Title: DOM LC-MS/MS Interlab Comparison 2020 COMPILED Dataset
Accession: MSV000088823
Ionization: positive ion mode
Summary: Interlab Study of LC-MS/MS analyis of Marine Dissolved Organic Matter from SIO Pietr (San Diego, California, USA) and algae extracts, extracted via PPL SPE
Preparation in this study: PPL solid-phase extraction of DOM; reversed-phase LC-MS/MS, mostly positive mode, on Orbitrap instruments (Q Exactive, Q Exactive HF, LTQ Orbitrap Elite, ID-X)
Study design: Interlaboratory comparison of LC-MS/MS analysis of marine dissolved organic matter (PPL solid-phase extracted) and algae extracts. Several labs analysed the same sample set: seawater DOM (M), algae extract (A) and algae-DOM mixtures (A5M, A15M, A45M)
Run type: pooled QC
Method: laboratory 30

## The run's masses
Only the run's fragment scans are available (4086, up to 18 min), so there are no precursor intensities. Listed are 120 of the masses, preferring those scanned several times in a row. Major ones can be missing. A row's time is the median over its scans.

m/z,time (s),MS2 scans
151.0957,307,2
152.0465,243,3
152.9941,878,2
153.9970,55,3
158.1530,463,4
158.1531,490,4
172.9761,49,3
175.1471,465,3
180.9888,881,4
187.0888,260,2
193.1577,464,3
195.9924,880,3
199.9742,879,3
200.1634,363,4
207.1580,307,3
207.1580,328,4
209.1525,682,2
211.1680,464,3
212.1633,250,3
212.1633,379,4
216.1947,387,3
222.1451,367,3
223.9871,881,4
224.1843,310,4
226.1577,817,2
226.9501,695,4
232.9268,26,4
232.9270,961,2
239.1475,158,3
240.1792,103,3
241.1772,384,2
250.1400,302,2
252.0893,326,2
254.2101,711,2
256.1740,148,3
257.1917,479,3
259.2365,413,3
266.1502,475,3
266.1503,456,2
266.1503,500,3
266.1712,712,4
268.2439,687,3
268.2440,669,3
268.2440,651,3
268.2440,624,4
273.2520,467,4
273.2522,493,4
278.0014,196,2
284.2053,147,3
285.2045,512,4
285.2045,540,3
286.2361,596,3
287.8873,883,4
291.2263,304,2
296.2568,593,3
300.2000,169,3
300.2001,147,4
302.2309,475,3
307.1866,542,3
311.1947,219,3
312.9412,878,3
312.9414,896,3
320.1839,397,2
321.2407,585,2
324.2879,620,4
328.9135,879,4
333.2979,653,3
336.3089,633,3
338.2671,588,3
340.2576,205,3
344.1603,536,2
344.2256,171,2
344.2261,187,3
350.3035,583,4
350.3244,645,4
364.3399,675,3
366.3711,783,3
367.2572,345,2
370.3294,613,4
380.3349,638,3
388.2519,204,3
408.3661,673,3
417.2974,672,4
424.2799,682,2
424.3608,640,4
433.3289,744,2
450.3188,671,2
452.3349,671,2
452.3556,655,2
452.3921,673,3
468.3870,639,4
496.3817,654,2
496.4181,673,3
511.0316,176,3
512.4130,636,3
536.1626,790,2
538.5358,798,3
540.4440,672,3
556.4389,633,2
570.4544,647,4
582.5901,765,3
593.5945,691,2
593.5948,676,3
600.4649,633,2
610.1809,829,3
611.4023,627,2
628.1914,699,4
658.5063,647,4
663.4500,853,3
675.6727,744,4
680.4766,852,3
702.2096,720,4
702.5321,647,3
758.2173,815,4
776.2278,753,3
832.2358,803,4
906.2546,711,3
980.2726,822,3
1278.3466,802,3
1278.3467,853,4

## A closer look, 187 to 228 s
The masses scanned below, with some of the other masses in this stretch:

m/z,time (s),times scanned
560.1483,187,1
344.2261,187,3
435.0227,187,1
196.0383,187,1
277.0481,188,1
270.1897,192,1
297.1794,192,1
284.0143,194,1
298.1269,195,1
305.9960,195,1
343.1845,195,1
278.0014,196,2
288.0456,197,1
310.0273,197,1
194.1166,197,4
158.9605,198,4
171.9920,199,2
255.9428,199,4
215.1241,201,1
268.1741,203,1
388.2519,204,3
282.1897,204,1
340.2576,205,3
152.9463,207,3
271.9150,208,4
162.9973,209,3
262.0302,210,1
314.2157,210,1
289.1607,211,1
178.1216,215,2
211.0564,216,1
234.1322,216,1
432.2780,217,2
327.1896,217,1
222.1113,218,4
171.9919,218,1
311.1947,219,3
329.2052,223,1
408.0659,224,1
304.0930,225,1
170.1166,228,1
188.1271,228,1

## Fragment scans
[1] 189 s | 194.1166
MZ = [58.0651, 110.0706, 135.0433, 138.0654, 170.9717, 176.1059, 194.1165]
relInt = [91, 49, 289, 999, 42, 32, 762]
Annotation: Ion formula C11H16NO2+; adduct and structure open. A better scan would help confirm this.

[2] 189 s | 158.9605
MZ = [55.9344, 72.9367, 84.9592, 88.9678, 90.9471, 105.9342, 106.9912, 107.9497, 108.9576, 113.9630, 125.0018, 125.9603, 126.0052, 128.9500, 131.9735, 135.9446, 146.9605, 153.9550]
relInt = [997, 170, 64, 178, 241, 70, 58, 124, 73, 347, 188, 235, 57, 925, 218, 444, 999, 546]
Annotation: Likely inorganic or metal-containing ion.

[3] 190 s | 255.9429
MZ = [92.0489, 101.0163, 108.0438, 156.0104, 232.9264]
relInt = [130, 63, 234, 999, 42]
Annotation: Likely inorganic or metal-containing ion. A better scan would help confirm this.

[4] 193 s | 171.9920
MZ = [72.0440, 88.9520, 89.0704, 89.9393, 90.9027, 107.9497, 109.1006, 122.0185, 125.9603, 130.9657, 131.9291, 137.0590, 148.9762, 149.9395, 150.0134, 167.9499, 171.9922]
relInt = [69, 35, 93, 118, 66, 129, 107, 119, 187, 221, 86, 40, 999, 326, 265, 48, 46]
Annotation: Likely inorganic or metal-containing ion.

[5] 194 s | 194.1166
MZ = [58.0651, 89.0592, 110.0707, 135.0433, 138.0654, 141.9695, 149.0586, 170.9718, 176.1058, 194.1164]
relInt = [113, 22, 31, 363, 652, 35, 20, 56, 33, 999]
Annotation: Ion formula C11H16NO2+; adduct and structure open. A better scan would help confirm this.

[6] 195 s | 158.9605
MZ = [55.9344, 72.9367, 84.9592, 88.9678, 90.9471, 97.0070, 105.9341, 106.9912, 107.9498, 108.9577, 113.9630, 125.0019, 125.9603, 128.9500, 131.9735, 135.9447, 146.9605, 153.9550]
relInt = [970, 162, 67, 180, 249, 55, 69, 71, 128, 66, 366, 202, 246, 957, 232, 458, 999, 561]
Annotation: Likely inorganic or metal-containing ion.

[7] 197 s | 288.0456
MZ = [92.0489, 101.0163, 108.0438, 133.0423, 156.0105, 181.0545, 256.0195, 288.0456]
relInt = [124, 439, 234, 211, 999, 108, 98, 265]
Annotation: Ion C10H14N3O3S2+, likely [M+H]+ of C10H13N3O3S2; structure open.
Annotated peaks: 288.0456 = C10H14N3O3S2+ (precursor) | 256.0195 = C9H10N3O2S2+ loss of CH4O | 181.0545 = C9H11NOS+• | 156.0105 = C6H6NO2S+ | 133.0423 = C4H9N2OS+ | 108.0438 = C6H6NO+ | 101.0163 = C3H5N2S+ | 92.0489 = C6H6N+

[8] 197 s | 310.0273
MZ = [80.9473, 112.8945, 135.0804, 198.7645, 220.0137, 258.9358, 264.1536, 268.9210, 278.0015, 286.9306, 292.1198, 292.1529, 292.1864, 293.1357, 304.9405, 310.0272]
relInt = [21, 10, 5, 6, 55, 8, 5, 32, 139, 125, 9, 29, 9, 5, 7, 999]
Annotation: Comes out with scan 7, and the two masses fit one molecule, C10H13N3O3S2, as [M+H]+ there and [M+Na]+ here. That would make the ion C10H13N3NaO3S2+.

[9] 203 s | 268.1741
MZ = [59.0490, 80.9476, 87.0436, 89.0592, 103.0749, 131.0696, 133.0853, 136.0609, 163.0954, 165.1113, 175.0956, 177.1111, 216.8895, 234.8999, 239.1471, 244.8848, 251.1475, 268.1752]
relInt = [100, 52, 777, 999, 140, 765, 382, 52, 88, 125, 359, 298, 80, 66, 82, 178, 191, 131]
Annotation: Ion C11H26NO6+, likely [M+NH4]+ of C11H22O6; structure open.
Annotated peaks: 268.1752 = C11H26NO6+ (precursor) | 251.1475 = C11H23O6+ loss of NH3 | 239.1471 = C10H23O6+ loss of CH3N | 177.1111 = C8H17O4+ loss of C3H9NO2 | 175.0956 = C8H15O4+ | 165.1113 = C7H17O4+ | 163.0954 = C7H15O4+ | 133.0853 = C6H13O3+ | 131.0696 = C6H11O3+ | 103.0749 = C5H11O2+ | 89.0592 = C4H9O2+ | 87.0436 = C4H7O2+ | 59.0490 = C3H7O+
Structure candidates for C11H22O6 [M+NH4]+, most likely first: COCCOCCOCCOCCOCC=O 0.13 | methyl 3-[2-[2-(2-methoxyethoxy)ethoxy]ethoxy]propanoate, COCCOCCOCCOCCC(=O)OC 0.13 | other 0.74

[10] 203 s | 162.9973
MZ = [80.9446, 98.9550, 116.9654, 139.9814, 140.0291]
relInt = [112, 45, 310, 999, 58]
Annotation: Likely inorganic or metal-containing ion.

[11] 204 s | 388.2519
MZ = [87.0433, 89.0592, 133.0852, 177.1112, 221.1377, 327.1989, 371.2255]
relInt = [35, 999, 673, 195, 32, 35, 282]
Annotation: C16H34O9, seen as [M+NH4]+; assigned to Octaethylene glycol, OCCOCCOCCOCCOCCOCCOCCOCCO. Class: Organooxygen compounds.
Annotated peaks: 371.2255 = C16H35O9+ loss of NH3 | 177.1112 = C8H17O4+ from *CCOCCOCCOCCO | 133.0852 = C6H13O3+ from *CCOCCOCCO | 89.0592 = C4H9O2+ from *CCOCCO
Structure candidates for C16H34O9 [M+NH4]+, most likely first: Octaethylene glycol, OCCOCCOCCOCCOCCOCCOCCOCCO 0.91 | other 0.09

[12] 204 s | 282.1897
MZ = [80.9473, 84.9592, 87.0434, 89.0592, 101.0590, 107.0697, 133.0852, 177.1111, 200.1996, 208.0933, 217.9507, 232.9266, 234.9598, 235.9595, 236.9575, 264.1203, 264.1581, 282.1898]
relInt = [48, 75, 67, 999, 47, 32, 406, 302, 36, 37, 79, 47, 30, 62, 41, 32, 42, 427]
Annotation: Likely 18-Crown-6, C1COCCOCCOCCOCCOCCO1 (C12H24O6, [M+NH4]+). Class: Organooxygen compounds.
Annotated peaks: 282.1898 = C12H28NO6+ (precursor) | 177.1111 = C8H17O4+ | 133.0852 = C6H13O3+ | 101.0590 = C5H9O2+ | 89.0592 = C4H9O2+ | 87.0434 = C4H7O2+
Structure candidates for C12H24O6 [M+NH4]+, most likely first: 18-Crown-6, C1COCCOCCOCCOCCOCCO1 0.77 | other 0.23

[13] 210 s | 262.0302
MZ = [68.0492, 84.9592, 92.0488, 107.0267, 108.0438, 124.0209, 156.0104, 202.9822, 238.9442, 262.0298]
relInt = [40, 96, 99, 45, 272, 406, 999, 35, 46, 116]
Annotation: Tentative formulas, best first: C8H12N3O3S2+, score 0.75. If right, neutral C8H11N3O3S2, [M+H]+. If C8H12N3O3S2+: peaks explained: 156.0104 C6H6NO2S+, 124.0209 C6H6NS+, 108.0438 C6H6NO+, 107.0267 C2H7N2OS+, 92.0488 C6H6N+.

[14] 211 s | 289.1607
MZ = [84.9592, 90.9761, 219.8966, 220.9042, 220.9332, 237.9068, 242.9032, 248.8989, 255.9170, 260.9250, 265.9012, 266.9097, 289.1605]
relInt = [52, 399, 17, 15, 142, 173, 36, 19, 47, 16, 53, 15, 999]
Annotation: Ion formula C12H26NaO6+; adduct and structure open. Another ion of the same compound would help confirm this.

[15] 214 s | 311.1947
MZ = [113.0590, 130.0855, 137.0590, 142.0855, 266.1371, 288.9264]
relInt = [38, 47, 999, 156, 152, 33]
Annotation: Ion C16H27N2O4+, likely [M+NH4]+ of C16H23NO4; structure open.
Annotated peaks: 266.1371 = C14H20NO4+ loss of C2H7N | 142.0855 = C7H12NO2+ | 137.0590 = C8H9O2+ | 130.0855 = C6H12NO2+

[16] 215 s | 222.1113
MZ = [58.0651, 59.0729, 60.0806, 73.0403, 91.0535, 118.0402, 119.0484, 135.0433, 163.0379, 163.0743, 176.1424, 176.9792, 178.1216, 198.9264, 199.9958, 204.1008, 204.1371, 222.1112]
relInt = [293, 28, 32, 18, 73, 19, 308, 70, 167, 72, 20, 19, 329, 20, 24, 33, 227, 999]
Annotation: Ion formula C12H16NO3+; adduct and structure open.
Annotated peaks: 222.1112 = C12H16NO3+ (precursor) | 204.1008 = C12H14NO2+ loss of H2O | 178.1216 = C11H16NO+ loss of CO2 | 163.0743 = C10H11O2+ loss of C2H5NO | 163.0379 = C9H7O3+ loss of C3H9N | 135.0433 = C8H7O2+ loss of C4H9NO | 119.0484 = C8H7O+ | 91.0535 = C7H7+ | 60.0806 = C3H10N+ | 58.0651 = C3H8N+
Structure candidates for C12H16NO3 [M]+, most likely first: C[N+](C)(C)CC(=O)c1ccc(C(=O)O)cc1 (in silico) 0.09 | C[N+](C)(C)C(C(=O)O)C(=O)c1ccccc1 (in silico) 0.07 | other 0.84

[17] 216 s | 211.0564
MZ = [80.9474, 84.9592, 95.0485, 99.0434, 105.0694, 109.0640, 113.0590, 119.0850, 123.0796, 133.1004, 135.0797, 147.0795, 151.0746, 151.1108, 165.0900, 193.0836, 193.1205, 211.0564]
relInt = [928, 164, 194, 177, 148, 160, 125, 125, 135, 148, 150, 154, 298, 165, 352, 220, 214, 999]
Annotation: Low-mass fragments fit 113.0590 C6H9O2+, 109.0640 C7H9O+, 99.0434 C5H7O2+, 95.0485 C6H7O+.

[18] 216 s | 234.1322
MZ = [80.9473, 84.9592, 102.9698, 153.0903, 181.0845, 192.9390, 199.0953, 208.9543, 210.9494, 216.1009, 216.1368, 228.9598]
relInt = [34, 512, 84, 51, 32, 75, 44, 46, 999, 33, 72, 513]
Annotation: Ion formula C10H20NO5+; adduct and structure open. A better scan would help confirm this. Much of the strong signal is not assigned to this ion.

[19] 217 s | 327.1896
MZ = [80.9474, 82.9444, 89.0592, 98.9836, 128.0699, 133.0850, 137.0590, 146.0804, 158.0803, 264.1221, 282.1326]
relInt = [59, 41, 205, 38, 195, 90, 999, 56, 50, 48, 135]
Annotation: Best ion formula, uncertain: C16H27N2O5+.
Annotated peaks: 282.1326 = C14H20NO5+ loss of C2H7N | 264.1221 = C14H18NO4+ | 158.0803 = C7H12NO3+ | 146.0804 = C6H12NO3+ | 137.0590 = C8H9O2+ | 133.0850 = C6H13O3+ | 128.0699 = C6H10NO2+ | 89.0592 = C4H9O2+

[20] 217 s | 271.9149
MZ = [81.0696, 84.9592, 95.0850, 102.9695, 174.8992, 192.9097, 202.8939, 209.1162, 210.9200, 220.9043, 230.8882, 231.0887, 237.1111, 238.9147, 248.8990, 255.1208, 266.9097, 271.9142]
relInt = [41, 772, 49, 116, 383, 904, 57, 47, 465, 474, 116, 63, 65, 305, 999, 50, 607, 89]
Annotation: Likely inorganic or metal-containing ion.

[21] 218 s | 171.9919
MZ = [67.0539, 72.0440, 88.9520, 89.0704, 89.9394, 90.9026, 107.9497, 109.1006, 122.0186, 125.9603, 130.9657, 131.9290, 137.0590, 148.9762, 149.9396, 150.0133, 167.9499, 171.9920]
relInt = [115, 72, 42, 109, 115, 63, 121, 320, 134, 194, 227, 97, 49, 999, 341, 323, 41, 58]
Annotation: Likely inorganic or metal-containing ion.

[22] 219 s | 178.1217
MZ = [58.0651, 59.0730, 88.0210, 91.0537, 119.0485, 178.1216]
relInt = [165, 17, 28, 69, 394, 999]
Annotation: Ion formula C11H16NO+; adduct and structure open. Class: Benzene and substituted derivatives.
Annotated peaks: 178.1216 = C11H16NO+ (precursor) | 119.0485 = C8H7O+ loss of C3H9N | 91.0537 = C7H7+ loss of C4H9NO | 58.0651 = C3H8N+

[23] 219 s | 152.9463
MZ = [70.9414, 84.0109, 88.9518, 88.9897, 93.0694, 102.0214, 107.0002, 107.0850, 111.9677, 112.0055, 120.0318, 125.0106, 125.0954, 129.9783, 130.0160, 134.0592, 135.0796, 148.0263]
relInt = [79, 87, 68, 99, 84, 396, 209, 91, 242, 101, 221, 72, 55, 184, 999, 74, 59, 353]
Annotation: Unassigned.

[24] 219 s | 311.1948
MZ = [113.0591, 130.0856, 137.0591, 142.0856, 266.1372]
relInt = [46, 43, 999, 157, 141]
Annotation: Ion C16H27N2O4+, likely [M+NH4]+ of C16H23NO4; structure open.
Annotated peaks: 266.1372 = C14H20NO4+ loss of C2H7N | 142.0856 = C7H12NO2+ | 137.0591 = C8H9O2+ | 130.0856 = C6H12NO2+ | 113.0591 = C6H9O2+

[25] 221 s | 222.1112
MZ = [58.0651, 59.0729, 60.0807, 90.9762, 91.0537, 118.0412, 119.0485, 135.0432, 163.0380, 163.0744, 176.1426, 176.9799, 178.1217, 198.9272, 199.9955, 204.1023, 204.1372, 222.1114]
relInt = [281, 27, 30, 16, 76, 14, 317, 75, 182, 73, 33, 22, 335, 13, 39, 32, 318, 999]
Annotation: Ion formula C12H16NO3+; adduct and structure open.
Annotated peaks: 222.1114 = C12H16NO3+ (precursor) | 178.1217 = C11H16NO+ loss of CO2 | 163.0744 = C10H11O2+ loss of C2H5NO | 163.0380 = C9H7O3+ loss of C3H9N | 135.0432 = C8H7O2+ loss of C4H9NO | 119.0485 = C8H7O+ | 91.0537 = C7H7+ | 60.0807 = C3H10N+ | 58.0651 = C3H8N+
Structure candidates for C12H16NO3 [M]+, most likely first: C[N+](C)(C)CC(=O)c1ccc(C(=O)O)cc1 (in silico) 0.09 | C[N+](C)(C)C(C(=O)O)C(=O)c1ccccc1 (in silico) 0.07 | other 0.84

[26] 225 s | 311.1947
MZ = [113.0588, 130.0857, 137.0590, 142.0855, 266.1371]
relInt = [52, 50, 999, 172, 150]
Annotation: Ion C16H27N2O4+, likely [M+NH4]+ of C16H23NO4; structure open.
Annotated peaks: 266.1371 = C14H20NO4+ loss of C2H7N | 142.0855 = C7H12NO2+ | 137.0590 = C8H9O2+ | 130.0857 = C6H12NO2+ | 113.0588 = C6H9O2+

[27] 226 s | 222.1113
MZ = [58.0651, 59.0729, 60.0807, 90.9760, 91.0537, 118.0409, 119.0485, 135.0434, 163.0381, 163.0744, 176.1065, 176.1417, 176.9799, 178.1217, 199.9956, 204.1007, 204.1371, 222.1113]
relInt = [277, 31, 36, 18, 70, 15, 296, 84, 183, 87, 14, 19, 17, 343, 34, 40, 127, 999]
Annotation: Ion formula C12H16NO3+; adduct and structure open.
Annotated peaks: 222.1113 = C12H16NO3+ (precursor) | 204.1007 = C12H14NO2+ loss of H2O | 178.1217 = C11H16NO+ loss of CO2 | 176.1065 = C11H14NO+ loss of CH2O2 | 163.0744 = C10H11O2+ loss of C2H5NO | 163.0381 = C9H7O3+ loss of C3H9N | 135.0434 = C8H7O2+ loss of C4H9NO | 119.0485 = C8H7O+ | 91.0537 = C7H7+ | 60.0807 = C3H10N+ | 58.0651 = C3H8N+
Structure candidates for C12H16NO3 [M]+, most likely first: C[N+](C)(C)CC(=O)c1ccc(C(=O)O)cc1 (in silico) 0.09 | C[N+](C)(C)C(C(=O)O)C(=O)c1ccccc1 (in silico) 0.07 | other 0.84

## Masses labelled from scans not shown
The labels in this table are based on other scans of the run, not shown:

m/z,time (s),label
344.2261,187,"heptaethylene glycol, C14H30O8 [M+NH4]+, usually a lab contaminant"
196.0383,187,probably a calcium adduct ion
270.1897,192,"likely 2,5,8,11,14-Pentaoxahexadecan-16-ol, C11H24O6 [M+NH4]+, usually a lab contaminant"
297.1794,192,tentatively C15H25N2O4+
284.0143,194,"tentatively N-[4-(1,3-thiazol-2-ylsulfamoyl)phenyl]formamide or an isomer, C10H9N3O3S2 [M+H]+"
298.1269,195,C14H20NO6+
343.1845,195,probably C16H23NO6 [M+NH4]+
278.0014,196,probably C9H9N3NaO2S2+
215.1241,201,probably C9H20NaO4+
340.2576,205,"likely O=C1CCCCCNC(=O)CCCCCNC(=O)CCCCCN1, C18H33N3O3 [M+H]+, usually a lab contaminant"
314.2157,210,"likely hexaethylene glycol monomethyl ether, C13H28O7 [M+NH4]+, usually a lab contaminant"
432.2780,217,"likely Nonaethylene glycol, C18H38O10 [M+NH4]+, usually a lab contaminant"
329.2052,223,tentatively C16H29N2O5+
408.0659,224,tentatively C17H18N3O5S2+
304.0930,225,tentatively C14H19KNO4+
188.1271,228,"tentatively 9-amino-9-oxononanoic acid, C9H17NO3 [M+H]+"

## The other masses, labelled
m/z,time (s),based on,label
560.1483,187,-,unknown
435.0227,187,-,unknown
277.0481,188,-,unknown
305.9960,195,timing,probably [M+Na]+ of the molecule that gives 284.0143 (C10H9N3O3S2)
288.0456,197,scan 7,probably C10H13N3O3S2 [M+H]+
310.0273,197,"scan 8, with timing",probably [M+Na]+ of the molecule that gives 288.0456 (C10H13N3O3S2)
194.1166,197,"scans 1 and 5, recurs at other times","probably C11H16NO2+ (perhaps background, or a peak's tail)"
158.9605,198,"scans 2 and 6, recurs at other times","probably an inorganic or metal-containing ion (perhaps background, or a peak's tail)"
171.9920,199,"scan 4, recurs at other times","probably an inorganic or metal-containing ion (perhaps background, or a peak's tail)"
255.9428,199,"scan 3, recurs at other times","probably an inorganic or metal-containing ion (perhaps background, or a peak's tail)"
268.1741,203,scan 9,probably C11H22O6 [M+NH4]+
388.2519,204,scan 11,"Octaethylene glycol, C16H34O9 [M+NH4]+, usually a lab contaminant"
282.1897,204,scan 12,"likely 18-Crown-6, C12H24O6 [M+NH4]+, usually a lab contaminant"
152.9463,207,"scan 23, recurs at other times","unknown (perhaps background, or a peak's tail)"
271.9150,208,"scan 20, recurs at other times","probably an inorganic or metal-containing ion (perhaps background, or a peak's tail)"
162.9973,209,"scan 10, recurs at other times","probably an inorganic or metal-containing ion (perhaps background, or a peak's tail)"
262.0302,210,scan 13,unknown
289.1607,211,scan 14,probably C12H26NaO6+
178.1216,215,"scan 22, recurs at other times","C11H16NO+ (perhaps background, or a peak's tail)"
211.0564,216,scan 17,unknown
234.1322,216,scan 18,probably C10H20NO5+ (the spectrum may be mixed)
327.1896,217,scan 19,tentatively C16H27N2O5+
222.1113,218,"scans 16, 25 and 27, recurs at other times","C12H16NO3+ (perhaps background, or a peak's tail)"
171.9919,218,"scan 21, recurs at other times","probably an inorganic or metal-containing ion (perhaps background, or a peak's tail)"
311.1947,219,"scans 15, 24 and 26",probably C16H23NO4 [M+NH4]+
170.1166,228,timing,probably [M+H-H2O]+ of the molecule that gives 188.1271 (tentatively 9-amino-9-oxononanoic acid)

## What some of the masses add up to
- At 194 s, 2 masses probably come from one molecule, tentatively N-[4-(1,3-thiazol-2-ylsulfamoyl)phenyl]formamide or an isomer (C10H9N3O3S2): 284.0143 [M+H]+ and 305.9960 [M+Na]+.
- At 197 s, 2 masses probably come from one molecule, C10H13N3O3S2: 288.0456 [M+H]+ and 310.0273 [M+Na]+.
- At 228 s, 2 masses probably come from one molecule, tentatively 9-amino-9-oxononanoic acid (C9H17NO3): 188.1271 [M+H]+ and 170.1166 [M+H-H2O]+.